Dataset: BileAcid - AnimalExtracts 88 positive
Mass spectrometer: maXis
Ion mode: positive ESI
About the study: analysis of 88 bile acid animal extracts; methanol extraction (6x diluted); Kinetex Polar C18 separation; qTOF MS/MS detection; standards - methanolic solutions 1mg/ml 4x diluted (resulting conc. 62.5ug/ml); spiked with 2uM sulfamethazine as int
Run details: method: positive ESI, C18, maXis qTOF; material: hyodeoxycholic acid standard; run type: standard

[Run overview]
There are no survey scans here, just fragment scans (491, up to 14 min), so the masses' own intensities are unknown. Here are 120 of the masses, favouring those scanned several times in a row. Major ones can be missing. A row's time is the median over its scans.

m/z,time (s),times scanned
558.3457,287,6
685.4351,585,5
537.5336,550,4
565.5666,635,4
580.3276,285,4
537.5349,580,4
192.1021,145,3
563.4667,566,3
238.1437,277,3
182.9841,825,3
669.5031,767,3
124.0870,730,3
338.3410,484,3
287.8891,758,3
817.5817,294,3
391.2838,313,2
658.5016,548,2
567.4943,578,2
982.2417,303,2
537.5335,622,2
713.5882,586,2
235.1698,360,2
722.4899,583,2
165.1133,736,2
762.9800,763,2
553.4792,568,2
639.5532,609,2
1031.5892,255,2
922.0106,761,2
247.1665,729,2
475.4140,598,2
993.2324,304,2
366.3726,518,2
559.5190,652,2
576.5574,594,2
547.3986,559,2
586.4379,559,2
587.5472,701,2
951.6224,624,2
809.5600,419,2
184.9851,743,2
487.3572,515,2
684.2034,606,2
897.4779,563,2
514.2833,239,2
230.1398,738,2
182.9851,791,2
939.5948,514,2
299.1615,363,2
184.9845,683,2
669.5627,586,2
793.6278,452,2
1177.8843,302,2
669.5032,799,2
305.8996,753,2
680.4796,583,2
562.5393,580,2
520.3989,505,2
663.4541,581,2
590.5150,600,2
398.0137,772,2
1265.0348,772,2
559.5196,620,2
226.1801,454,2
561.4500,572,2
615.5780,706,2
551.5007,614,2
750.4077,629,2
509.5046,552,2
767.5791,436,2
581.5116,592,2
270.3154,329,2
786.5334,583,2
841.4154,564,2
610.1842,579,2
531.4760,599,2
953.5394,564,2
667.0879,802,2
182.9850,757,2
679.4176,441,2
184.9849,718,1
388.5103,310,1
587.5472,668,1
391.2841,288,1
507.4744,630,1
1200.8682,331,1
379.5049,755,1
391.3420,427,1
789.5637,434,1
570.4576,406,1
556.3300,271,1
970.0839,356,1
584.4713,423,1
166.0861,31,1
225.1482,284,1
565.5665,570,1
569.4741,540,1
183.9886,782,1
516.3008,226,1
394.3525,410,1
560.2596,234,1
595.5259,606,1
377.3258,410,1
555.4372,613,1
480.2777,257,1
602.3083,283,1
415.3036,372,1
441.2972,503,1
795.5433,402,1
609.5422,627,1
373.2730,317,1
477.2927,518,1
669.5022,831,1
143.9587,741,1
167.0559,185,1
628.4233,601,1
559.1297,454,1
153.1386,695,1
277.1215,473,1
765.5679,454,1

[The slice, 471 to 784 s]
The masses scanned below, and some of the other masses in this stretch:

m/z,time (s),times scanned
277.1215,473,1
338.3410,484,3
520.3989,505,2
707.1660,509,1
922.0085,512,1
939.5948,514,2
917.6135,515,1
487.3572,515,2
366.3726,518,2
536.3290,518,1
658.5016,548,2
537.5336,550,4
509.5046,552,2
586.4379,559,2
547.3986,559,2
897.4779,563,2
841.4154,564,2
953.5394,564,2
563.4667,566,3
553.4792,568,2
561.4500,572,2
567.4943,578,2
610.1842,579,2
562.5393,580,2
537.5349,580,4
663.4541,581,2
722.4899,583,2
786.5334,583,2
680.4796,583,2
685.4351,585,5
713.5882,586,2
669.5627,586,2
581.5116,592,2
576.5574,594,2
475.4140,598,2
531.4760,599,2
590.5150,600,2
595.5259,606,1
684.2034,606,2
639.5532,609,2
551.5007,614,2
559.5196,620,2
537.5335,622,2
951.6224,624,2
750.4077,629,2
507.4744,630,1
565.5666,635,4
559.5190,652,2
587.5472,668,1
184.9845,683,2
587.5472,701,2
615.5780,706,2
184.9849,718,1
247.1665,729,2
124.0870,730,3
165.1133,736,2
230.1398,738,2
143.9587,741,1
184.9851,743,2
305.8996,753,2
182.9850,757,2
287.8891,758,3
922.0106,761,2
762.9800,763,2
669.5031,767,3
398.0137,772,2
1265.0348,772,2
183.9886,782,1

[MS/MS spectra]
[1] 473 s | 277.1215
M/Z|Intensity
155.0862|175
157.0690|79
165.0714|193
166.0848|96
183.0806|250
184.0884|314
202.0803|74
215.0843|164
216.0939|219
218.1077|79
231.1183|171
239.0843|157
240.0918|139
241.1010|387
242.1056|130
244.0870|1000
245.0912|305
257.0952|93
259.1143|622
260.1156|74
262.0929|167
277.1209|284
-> Likely formula C19H16O2 ([M+H]+, ion C19H17O2+).
Annotated peaks: 155.0862 = C12H11+ | 183.0806 = C13H11O+ | 184.0884 = C13H12O+• | 216.0939 = C17H12+• | 241.1010 = C19H13+ | 244.0870 = C18H12O+• | 277.1209 = precursor

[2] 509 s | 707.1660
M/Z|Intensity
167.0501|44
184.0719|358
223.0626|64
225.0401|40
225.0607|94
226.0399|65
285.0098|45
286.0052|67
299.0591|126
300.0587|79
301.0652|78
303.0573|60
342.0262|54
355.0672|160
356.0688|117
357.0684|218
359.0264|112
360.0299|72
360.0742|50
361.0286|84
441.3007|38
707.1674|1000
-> Formula only (level 4): C22H35N4O20P, [M+H]+.
Annotated peaks: 184.0719 = C7H10N3O3+ | 300.0587 = C7H15N3O8P+ | 360.0742 = C16H15N3O5P+ | 707.1674 = precursor

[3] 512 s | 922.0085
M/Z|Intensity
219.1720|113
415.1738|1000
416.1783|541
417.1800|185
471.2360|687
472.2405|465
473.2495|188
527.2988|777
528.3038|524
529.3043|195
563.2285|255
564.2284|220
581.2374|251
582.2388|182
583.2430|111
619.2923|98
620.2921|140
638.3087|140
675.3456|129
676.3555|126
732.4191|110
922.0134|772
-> Likely siloxane background ion. A better scan would help confirm this.

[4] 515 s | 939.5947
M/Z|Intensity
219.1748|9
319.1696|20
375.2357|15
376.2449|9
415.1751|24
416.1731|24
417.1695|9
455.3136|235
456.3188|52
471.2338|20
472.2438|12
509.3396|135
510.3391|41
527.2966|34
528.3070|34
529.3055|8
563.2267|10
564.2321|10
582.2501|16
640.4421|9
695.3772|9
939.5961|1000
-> Tentatively CC(C)(C)c1cc(CCC(=O)OCC(CO)(COC(=O)CCc2cc(C(C)(C)C)c(O)c(C(C)(C)C)c2)COC(=O)CCc2cc(C(C)(C)C)c(O)c(C(C)(C)C)c2)cc(C(C)(C)C)c1O (C56H84O10, [M+Na]+). Another ion of the same compound would help confirm this.
Annotated peaks: 319.1696 = C22H23O2+ | 375.2357 = C17H36NaO7+ | 415.1751 = C23H27O7+ | 527.2966 = C29H44NaO7+ | 939.5961 = precursor

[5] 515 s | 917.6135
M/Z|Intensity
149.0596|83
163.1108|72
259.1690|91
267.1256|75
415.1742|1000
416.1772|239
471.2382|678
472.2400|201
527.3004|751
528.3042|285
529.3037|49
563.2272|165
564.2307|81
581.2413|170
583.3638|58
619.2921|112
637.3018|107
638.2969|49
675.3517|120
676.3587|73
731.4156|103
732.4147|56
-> Comes out with scan 4, and together they fit one molecule, C56H84O10, as [M+Na]+ there and [M+H]+ here. Tentatively CC(C)(C)c1cc(CCC(=O)OCC(CO)(COC(=O)CCc2cc(C(C)(C)C)c(O)c(C(C)(C)C)c2)COC(=O)CCc2cc(C(C)(C)C)c(O)c(C(C)(C)C)c2)cc(C(C)(C)C)c1O (C56H84O10, [M+H]+). A better scan would help confirm this.
Possible structures for C56H84O10 [M+H]+ (probability): 0.68 CC(C)(C)c1cc(CCC(=O)OCC(CO)(COC(=O)CCc2cc(C(C)(C)C)c(O)c(C(C)(C)C)c2)COC(=O)CCc2cc(C(C)(C)C)c(O)c(C(C)(C)C)c2)cc(C(C)(C)C)c1O | 0.32 none of these
Annotated peaks: 149.0596 = C9H9O2+ | 163.1108 = C11H15O+ | 259.1690 = C17H23O2+ | 415.1742 = C23H27O7+ | 471.2382 = C27H35O7+ | 527.3004 = C31H43O7+ | 563.2272 = C32H35O9+ | 583.3638 = C35H51O7+ | 619.2921 = C36H43O9+ | 637.3018 = C36H45O10+ | 675.3517 = C40H51O9+ | 731.4156 = C44H59O9+

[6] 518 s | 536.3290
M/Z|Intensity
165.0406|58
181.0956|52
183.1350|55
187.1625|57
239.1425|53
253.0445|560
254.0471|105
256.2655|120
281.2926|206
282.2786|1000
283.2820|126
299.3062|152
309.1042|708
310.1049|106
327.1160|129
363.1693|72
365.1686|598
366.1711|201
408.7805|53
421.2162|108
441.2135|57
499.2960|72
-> Fragments with one fitting formula: 165.0406 C6H5N4O2+.

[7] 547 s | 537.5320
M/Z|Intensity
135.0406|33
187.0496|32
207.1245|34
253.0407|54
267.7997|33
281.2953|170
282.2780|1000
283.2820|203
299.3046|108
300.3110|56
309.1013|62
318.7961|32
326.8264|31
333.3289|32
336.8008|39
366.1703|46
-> Best ion formula, uncertain: C34H69N2O2+. A better scan would help confirm this.
Possible structures for C34H68N2O2 [M+H]+ (probability): 0.37 N-(1-amino-3-hydroxyoctadec-4-en-2-yl)hexadecanamide, CCCCCCCCCCCCCC=CC(O)C(CN)NC(=O)CCCCCCCCCCCCCCC | 0.63 none of these
Annotated peaks: 281.2953 = C18H37N2+ | 282.2780 = C18H36NO+ | 299.3046 = C18H39N2O+

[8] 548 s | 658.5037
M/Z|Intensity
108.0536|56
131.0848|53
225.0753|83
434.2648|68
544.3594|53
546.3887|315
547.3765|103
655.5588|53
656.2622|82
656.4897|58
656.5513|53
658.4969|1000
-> Formula candidates: C40H68NO6+, score 0.36. Fragments with one fitting formula: 131.0848 C10H11+.

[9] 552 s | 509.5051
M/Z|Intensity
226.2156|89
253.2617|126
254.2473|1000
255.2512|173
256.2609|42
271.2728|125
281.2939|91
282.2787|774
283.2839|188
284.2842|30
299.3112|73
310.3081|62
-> Tentatively N-[2-(tetradecanoylamino)ethyl]hexadecanamide, CCCCCCCCCCCCCCCC(=O)NCCNC(=O)CCCCCCCCCCCCC or a related isomer (C32H64N2O2, [M+H]+). A better scan would help confirm this.
Annotated peaks: 226.2156 = C14H28NO+ | 254.2473 = C16H32NO+ | 281.2939 = C18H37N2+ | 282.2787 = C18H36NO+

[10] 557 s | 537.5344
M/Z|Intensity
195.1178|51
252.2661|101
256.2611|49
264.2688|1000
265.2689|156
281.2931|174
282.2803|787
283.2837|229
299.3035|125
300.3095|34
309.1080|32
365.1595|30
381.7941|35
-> Tentatively N-[2-(hexadecanoylamino)ethyl]hexadecanamide, CCCCCCCCCCCCCCCC(=O)NCCNC(=O)CCCCCCCCCCCCCCC or a related isomer (C34H68N2O2, [M+H]+). Likely class: Fatty Acyls. A better scan would help confirm this.
Annotated peaks: 264.2688 = C18H34N+ | 282.2803 = C18H36NO+

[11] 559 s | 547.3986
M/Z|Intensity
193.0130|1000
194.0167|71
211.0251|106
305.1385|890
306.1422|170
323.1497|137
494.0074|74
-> Likely formula C33H54O6 ([M+H]+, ion C33H55O6+). Likely class: Benzene and substituted derivatives.
Possible structures for C33H54O6 [M+H]+ (probability): 0.27 Tris(2-ethylhexyl)trimellitate, CCCCC(CC)COC(=O)c1ccc(C(=O)OCC(CC)CCCC)c(C(=O)OCC(CC)CCCC)c1 | 0.19 trioctyl benzene-1,2,4-tricarboxylate, CCCCCCCCOC(=O)c1ccc(C(=O)OCCCCCCCC)c(C(=O)OCCCCCCCC)c1 | 0.05 tris(6-methylheptyl) benzene-1,2,4-tricarboxylate, CC(C)CCCCCOC(=O)c1ccc(C(=O)OCCCCCC(C)C)c(C(=O)OCCCCCC(C)C)c1 | 0.04 trioctan-2-yl benzene-1,2,4-tricarboxylate, CCCCCCC(C)OC(=O)c1ccc(C(=O)OC(C)CCCCCC)c(C(=O)OC(C)CCCCCC)c1 | 0.45 none of these
Annotated peaks: 193.0130 = C9H5O5+ | 305.1385 = C17H21O5+ | 323.1497 = C17H23O6+

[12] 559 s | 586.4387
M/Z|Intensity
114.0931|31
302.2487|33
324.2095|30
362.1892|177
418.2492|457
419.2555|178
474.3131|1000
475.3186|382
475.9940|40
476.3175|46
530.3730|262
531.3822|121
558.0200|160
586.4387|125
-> Likely formula C36H60NO3P ([M+H]+, ion C36H61NO3P+). Likely class: Benzene and substituted derivatives.
Possible structures for C36H60NO3P [M+H]+ (probability): 0.11 CCCCN(CCCC)P(=O)(Oc1ccc(C(C)(C)C)cc1C(C)(C)C)Oc1ccc(C(C)(C)C)cc1C(C)(C)C (in silico) | 0.03 CC(C)(C)c1cc(C(C)(C)C)c(OP(N)(=O)Oc2c(C(C)(C)C)cc(C(C)(C)C)cc2C(C)(C)C)c(C(C)(C)C)c1 (in silico) | 0.86 none of these
Annotated peaks: 362.1892 = C20H29NO3P+ | 418.2492 = C24H37NO3P+ | 474.3131 = C28H45NO3P+ | 530.3730 = C32H53NO3P+ | 531.3822 = C32H54NO3P+• | 586.4387 = precursor

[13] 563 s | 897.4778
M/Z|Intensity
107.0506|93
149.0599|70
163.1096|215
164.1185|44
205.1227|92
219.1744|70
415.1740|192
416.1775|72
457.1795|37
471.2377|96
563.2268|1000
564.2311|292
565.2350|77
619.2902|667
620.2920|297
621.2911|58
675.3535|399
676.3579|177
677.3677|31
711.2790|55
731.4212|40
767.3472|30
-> Best ion formula, uncertain: C53H69O12+.
Possible structures for C53H68O12 [M+H]+ (probability): 0.14 CC(C)(C)c1cc(CCC(=O)OCC(COC(=O)CCc2ccc(O)cc2)(COC(=O)CCc2ccc(O)cc2)COC(=O)CCc2cc(C(C)(C)C)c(O)c(C(C)(C)C)c2)ccc1O (in silico) | 0.86 none of these
Annotated peaks: 149.0599 = C9H9O2+ | 205.1227 = C13H17O2+ | 219.1744 = C15H23O+ | 415.1740 = C23H27O7+ | 471.2377 = C27H35O7+ | 563.2268 = C32H35O9+ | 619.2902 = C36H43O9+ | 621.2911 = C32H45O12+ | 675.3535 = C40H51O9+ | 711.2790 = C41H43O11+

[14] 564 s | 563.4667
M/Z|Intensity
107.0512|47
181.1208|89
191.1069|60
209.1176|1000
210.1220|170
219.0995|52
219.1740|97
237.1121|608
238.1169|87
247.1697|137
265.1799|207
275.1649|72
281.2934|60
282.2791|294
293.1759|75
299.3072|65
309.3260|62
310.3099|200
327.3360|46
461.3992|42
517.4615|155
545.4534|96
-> Best ion formula, uncertain: C35H63O5+.
Annotated peaks: 191.1069 = C12H15O2+ | 209.1176 = C12H17O3+ | 219.1740 = C15H23O+ | 237.1121 = C13H17O4+ | 247.1697 = C16H23O2+ | 265.1799 = C16H25O3+ | 275.1649 = C17H23O3+ | 293.1759 = C17H25O4+ | 461.3992 = C30H53O3+ | 517.4615 = C34H61O3+

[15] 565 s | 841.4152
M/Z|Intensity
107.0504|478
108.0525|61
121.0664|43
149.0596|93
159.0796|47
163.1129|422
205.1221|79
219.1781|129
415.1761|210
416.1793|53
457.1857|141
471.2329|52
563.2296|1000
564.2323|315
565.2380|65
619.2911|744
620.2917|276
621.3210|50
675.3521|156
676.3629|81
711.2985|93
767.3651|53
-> Tentatively CC(C)(C)c1cc(CCC(=O)OCC(COC(=O)CCc2ccc(O)cc2)(COC(=O)CCc2ccc(O)cc2)COC(=O)CCc2ccc(O)cc2)cc(C(C)(C)C)c1O (C49H60O12, [M+H]+). Likely class: Carboxylic acids and derivatives.
Possible structures for C49H60O12 [M+H]+ (probability): 0.64 CC(C)(C)c1cc(CCC(=O)OCC(COC(=O)CCc2ccc(O)cc2)(COC(=O)CCc2ccc(O)cc2)COC(=O)CCc2ccc(O)cc2)cc(C(C)(C)C)c1O | 0.36 none of these
Annotated peaks: 149.0596 = C9H9O2+ | 159.0796 = C11H11O+ | 205.1221 = C13H17O2+ | 415.1761 = C23H27O7+ | 457.1857 = C25H29O8+ | 471.2329 = C34H31O2+ | 563.2296 = C32H35O9+ | 619.2911 = C36H43O9+ | 621.3210 = C40H45O6+ | 675.3521 = C40H51O9+

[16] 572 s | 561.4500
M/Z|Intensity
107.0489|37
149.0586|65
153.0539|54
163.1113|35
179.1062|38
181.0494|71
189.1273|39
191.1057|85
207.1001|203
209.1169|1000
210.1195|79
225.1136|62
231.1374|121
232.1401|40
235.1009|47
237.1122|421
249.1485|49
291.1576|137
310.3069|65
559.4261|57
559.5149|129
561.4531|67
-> Likely formula C35H60O5 ([M+H]+, ion C35H61O5+).
Annotated peaks: 153.0539 = C8H9O3+ | 181.0494 = C9H9O4+ | 191.1057 = C12H15O2+ | 209.1169 = C12H17O3+ | 231.1374 = C15H19O2+ | 237.1122 = C13H17O4+ | 249.1485 = C15H21O3+ | 291.1576 = C17H23O4+ | 561.4531 = precursor

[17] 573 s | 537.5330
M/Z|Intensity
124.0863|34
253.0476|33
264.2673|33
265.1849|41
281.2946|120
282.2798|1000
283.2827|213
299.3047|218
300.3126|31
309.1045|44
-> Tentatively N-[2-(hexadecanoylamino)ethyl]hexadecanamide, CCCCCCCCCCCCCCCC(=O)NCCNC(=O)CCCCCCCCCCCCCCC or a related isomer (C34H68N2O2, [M+H]+). Likely class: Fatty Acyls. A better scan would help confirm this.
Annotated peaks: 281.2946 = C18H37N2+ | 282.2798 = C18H36NO+ | 299.3047 = C18H39N2O+

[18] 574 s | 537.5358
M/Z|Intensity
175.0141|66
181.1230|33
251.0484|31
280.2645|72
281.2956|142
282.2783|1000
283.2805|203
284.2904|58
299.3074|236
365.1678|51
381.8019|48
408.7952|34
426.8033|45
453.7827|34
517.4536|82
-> Tentatively N-[2-(hexadecanoylamino)ethyl]hexadecanamide, CCCCCCCCCCCCCCCC(=O)NCCNC(=O)CCCCCCCCCCCCCCC or a related isomer (C34H68N2O2, [M+H]+). Likely class: Fatty Acyls.
Possible structures for C34H68N2O2 [M+H]+ (probability): 0.37 N-[2-(hexadecanoylamino)ethyl]hexadecanamide, CCCCCCCCCCCCCCCC(=O)NCCNC(=O)CCCCCCCCCCCCCCC | 0.63 none of these
Annotated peaks: 280.2645 = C18H34NO+ | 281.2956 = C18H37N2+ | 282.2783 = C18H36NO+

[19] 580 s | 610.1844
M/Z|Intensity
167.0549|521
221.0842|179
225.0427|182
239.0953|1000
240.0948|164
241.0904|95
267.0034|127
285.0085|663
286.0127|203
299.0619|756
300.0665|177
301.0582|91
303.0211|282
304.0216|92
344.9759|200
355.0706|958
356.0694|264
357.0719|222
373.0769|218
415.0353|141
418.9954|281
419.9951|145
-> Likely siloxane background ion.

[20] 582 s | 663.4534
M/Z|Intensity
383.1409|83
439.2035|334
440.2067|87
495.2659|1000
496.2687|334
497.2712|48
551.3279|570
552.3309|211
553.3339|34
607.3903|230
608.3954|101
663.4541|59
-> Level 2: Tris(2,4-di-tert-butylphenyl)phosphate | C42H63O4P | [M+H]+ | CC(C)(C)c1ccc(OP(=O)(Oc2ccc(C(C)(C)C)cc2C(C)(C)C)Oc2ccc(C(C)(C)C)cc2C(C)(C)C)c(C(C)(C)C)c1. Compound class: Organic acids and derivatives > Organic phosphoric acids and derivatives.
Annotated peaks: 383.1409 = C22H24O4P+ | 439.2035 = C26H32O4P+ | 495.2659 = C30H40O4P+ | 551.3279 = C34H48O4P+ | 607.3903 = C38H56O4P+ | 663.4541 = precursor

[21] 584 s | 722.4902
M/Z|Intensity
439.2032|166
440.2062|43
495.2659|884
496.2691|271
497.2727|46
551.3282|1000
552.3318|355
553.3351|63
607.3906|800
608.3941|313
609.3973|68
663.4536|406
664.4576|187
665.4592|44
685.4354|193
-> Not annotated.

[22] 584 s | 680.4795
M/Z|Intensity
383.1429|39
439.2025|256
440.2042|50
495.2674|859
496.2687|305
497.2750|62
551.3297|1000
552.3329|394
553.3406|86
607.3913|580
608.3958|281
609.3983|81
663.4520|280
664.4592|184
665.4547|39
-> Appears at about the same time as scan 20, and together they fit one molecule, C42H63O4P, as [M+H]+ there and [M+NH4]+ here. Likely Tris(2,4-di-tert-butylphenyl)phosphate, CC(C)(C)c1ccc(OP(=O)(Oc2ccc(C(C)(C)C)cc2C(C)(C)C)Oc2ccc(C(C)(C)C)cc2C(C)(C)C)c(C(C)(C)C)c1 (C42H63O4P, [M+NH4]+).
Possible structures for C42H63O4P [M+NH4]+ (probability): 0.80 Tris(2,4-di-tert-butylphenyl)phosphate, CC(C)(C)c1ccc(OP(=O)(Oc2ccc(C(C)(C)C)cc2C(C)(C)C)Oc2ccc(C(C)(C)C)cc2C(C)(C)C)c(C(C)(C)C)c1 | 0.20 none of these
Annotated peaks: 439.2025 = C26H32O4P+ | 495.2674 = C30H40O4P+ | 551.3297 = C34H48O4P+ | 607.3913 = C38H56O4P+ | 663.4520 = C42H64O4P+ | 664.4592 = C42H65O4P+•

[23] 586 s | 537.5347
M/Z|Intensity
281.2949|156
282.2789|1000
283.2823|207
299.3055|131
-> Tentatively N-[2-(hexadecanoylamino)ethyl]hexadecanamide, CCCCCCCCCCCCCCCC(=O)NCCNC(=O)CCCCCCCCCCCCCCC or a related isomer (C34H68N2O2, [M+H]+). Likely class: Fatty Acyls.
Annotated peaks: 281.2949 = C18H37N2+ | 282.2789 = C18H36NO+ | 299.3055 = C18H39N2O+

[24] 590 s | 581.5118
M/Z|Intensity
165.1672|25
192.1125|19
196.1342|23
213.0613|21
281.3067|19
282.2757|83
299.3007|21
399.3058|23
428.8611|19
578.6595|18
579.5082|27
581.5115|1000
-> Best ion formula, uncertain: C34H70NaO5+. Another ion of the same compound would help confirm this.

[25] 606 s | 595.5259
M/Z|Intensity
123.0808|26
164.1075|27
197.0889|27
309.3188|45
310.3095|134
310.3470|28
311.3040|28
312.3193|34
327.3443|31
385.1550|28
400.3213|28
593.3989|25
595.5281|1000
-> Fragments with one fitting formula: 164.1075 C10H14NO+, 123.0808 C8H11O+.

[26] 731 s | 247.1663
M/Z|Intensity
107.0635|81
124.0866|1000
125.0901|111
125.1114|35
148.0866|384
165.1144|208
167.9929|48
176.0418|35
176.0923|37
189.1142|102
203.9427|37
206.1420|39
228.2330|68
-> Composition C12H19N6+; not identified further. Another ion of the same compound would help confirm this.
Annotated peaks: 124.0866 = C6H10N3+ | 148.0866 = C8H10N3+ | 165.1144 = C8H13N4+ | 189.1142 = C10H13N4+

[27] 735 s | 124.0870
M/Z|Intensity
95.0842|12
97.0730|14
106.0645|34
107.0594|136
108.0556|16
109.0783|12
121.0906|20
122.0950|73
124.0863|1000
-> Likely formula C6H9N3 ([M+H]+, ion C6H10N3+).
Possible structures for C6H9N3 [M+H]+ (probability): 0.13 benzene-1,3,5-triamine, Nc1cc(N)cc(N)c1 | 0.12 benzene-1,2,4-triamine, Nc1ccc(N)c(N)c1 | 0.05 benzene-1,2,3-triamine, Nc1cccc(N)c1N | 0.04 2-amino-4,6-dimethylpyrimidine, Cc1cc(C)nc(N)n1 | 0.04 2,5-dimethylpyrimidin-4-amine, Cc1ncc(C)c(N)n1 | 0.62 none of these
Annotated peaks: 107.0594 = C6H7N2+ | 108.0556 = C5H6N3+ | 124.0863 = precursor

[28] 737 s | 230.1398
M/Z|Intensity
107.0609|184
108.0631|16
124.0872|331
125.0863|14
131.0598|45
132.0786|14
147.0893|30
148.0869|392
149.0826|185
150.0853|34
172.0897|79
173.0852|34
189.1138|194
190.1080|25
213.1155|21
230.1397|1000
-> Composition C12H16N5+; not identified further. Likely class: Diazines.
Annotated peaks: 107.0609 = C6H7N2+ | 124.0872 = C6H10N3+ | 131.0598 = C8H7N2+ | 148.0869 = C8H10N3+ | 149.0826 = C7H9N4+ | 189.1138 = C10H13N4+ | 190.1080 = C9H12N5+ | 230.1397 = precursor

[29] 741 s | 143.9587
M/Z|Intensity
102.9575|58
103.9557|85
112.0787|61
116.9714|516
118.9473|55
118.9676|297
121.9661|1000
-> Likely inorganic or metal-containing ion.

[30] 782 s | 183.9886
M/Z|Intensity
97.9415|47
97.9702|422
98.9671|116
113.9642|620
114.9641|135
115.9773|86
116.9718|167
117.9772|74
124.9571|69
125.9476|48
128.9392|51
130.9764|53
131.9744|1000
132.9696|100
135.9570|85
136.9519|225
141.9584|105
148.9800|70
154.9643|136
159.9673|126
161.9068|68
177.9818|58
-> Likely inorganic or metal-containing ion.

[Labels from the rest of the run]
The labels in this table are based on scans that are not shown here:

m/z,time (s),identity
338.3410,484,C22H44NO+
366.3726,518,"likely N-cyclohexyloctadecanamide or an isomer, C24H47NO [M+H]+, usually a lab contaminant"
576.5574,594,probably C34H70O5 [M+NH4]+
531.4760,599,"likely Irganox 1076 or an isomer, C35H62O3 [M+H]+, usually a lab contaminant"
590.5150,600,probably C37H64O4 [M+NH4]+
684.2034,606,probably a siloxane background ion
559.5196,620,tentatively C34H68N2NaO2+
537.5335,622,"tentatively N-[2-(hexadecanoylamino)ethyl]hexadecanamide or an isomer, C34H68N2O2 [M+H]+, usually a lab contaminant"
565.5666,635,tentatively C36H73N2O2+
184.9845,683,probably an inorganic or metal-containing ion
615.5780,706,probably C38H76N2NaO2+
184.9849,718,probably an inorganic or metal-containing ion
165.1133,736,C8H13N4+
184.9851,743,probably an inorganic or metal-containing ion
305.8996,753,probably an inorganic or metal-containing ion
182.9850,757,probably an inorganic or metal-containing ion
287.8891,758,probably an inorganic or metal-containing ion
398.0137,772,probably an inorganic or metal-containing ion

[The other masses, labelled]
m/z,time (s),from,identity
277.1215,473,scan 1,probably C19H16O2 [M+H]+
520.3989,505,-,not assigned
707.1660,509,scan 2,probably C22H35N4O20P [M+H]+
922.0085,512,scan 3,probably a siloxane background ion
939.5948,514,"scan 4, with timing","probably [M+Na]+ of the molecule that gives 917.6135 (C56H84O10), usually a lab contaminant"
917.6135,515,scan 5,"tentatively CC(C)(C)c1cc(CCC(=O)OCC(CO)(COC(=O)CCc2cc(C(C)(C)C)c(O)c(C(C)(C)C)c2)COC(=O)CCc2cc(C(C)(C)C)c(O)c(C(C)(C)C)c2)cc(C(C)(C)C)c1O, C56H84O10 [M+H]+, usually a lab contaminant"
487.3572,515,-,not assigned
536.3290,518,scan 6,not assigned
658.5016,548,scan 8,not assigned
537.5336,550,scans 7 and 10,"tentatively N-[2-(hexadecanoylamino)ethyl]hexadecanamide or an isomer, C34H68N2O2 [M+H]+, usually a lab contaminant"
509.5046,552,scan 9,"tentatively N-[2-(tetradecanoylamino)ethyl]hexadecanamide or an isomer, C32H64N2O2 [M+H]+, usually a lab contaminant"
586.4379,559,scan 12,probably C36H60NO3P [M+H]+
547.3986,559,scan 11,probably C33H54O6 [M+H]+
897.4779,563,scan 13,tentatively C53H69O12+
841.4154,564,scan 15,"tentatively CC(C)(C)c1cc(CCC(=O)OCC(COC(=O)CCc2ccc(O)cc2)(COC(=O)CCc2ccc(O)cc2)COC(=O)CCc2ccc(O)cc2)cc(C(C)(C)C)c1O, C49H60O12 [M+H]+, usually a lab contaminant"
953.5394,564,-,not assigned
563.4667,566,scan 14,tentatively C35H63O5+
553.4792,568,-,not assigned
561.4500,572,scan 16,probably C35H60O5 [M+H]+
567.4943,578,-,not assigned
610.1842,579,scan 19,probably a siloxane background ion
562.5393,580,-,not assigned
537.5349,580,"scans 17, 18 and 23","tentatively N-[2-(hexadecanoylamino)ethyl]hexadecanamide or an isomer, C34H68N2O2 [M+H]+, usually a lab contaminant"
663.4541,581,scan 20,"putatively Tris(2,4-di-tert-butylphenyl)phosphate, C42H63O4P [M+H]+, usually a lab contaminant"
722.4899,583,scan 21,not assigned
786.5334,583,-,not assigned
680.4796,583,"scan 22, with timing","probably [M+NH4]+ of the molecule that gives 663.4541 (putatively Tris(2,4-di-tert-butylphenyl)phosphate), usually a lab contaminant"
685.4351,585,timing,"probably [M+Na]+ of the molecule that gives 663.4541 (putatively Tris(2,4-di-tert-butylphenyl)phosphate), usually a lab contaminant"
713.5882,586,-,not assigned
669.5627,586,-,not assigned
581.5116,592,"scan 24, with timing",probably [M+Na]+ of the molecule that gives 576.5574 (C34H70O5)
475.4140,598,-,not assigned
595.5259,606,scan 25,not assigned
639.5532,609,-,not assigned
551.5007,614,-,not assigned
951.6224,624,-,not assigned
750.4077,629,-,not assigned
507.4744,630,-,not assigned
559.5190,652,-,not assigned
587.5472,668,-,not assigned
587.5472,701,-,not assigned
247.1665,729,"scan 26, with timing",probably [2M+H]+ of the molecule that gives 124.0870 (C6H9N3)
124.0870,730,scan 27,probably C6H9N3 [M+H]+
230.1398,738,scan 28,C12H16N5+
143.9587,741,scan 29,probably an inorganic or metal-containing ion
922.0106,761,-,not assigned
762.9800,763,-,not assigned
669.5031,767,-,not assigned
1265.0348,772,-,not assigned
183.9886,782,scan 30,probably an inorganic or metal-containing ion

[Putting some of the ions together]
- At 515 s, 2 masses probably come from one molecule, tentatively CC(C)(C)c1cc(CCC(=O)OCC(CO)(COC(=O)CCc2cc(C(C)(C)C)c(O)c(C(C)(C)C)c2)COC(=O)CCc2cc(C(C)(C)C)c(O)c(C(C)(C)C)c2)cc(C(C)(C)C)c1O (C56H84O10), usually a lab contaminant: 917.6135 [M+H]+ and 939.5948 [M+Na]+.
- At 581 s, 3 masses probably come from one molecule, putatively Tris(2,4-di-tert-butylphenyl)phosphate (C42H63O4P), usually a lab contaminant: 663.4541 [M+H]+, 685.4351 [M+Na]+ and 680.4796 [M+NH4]+.
- At 594 s, 2 masses probably come from one molecule, C34H70O5: 576.5574 [M+NH4]+ and 581.5116 [M+Na]+.
- At 730 s, 2 masses probably come from one molecule, C6H9N3: 124.0870 [M+H]+ and 247.1665 [2M+H]+.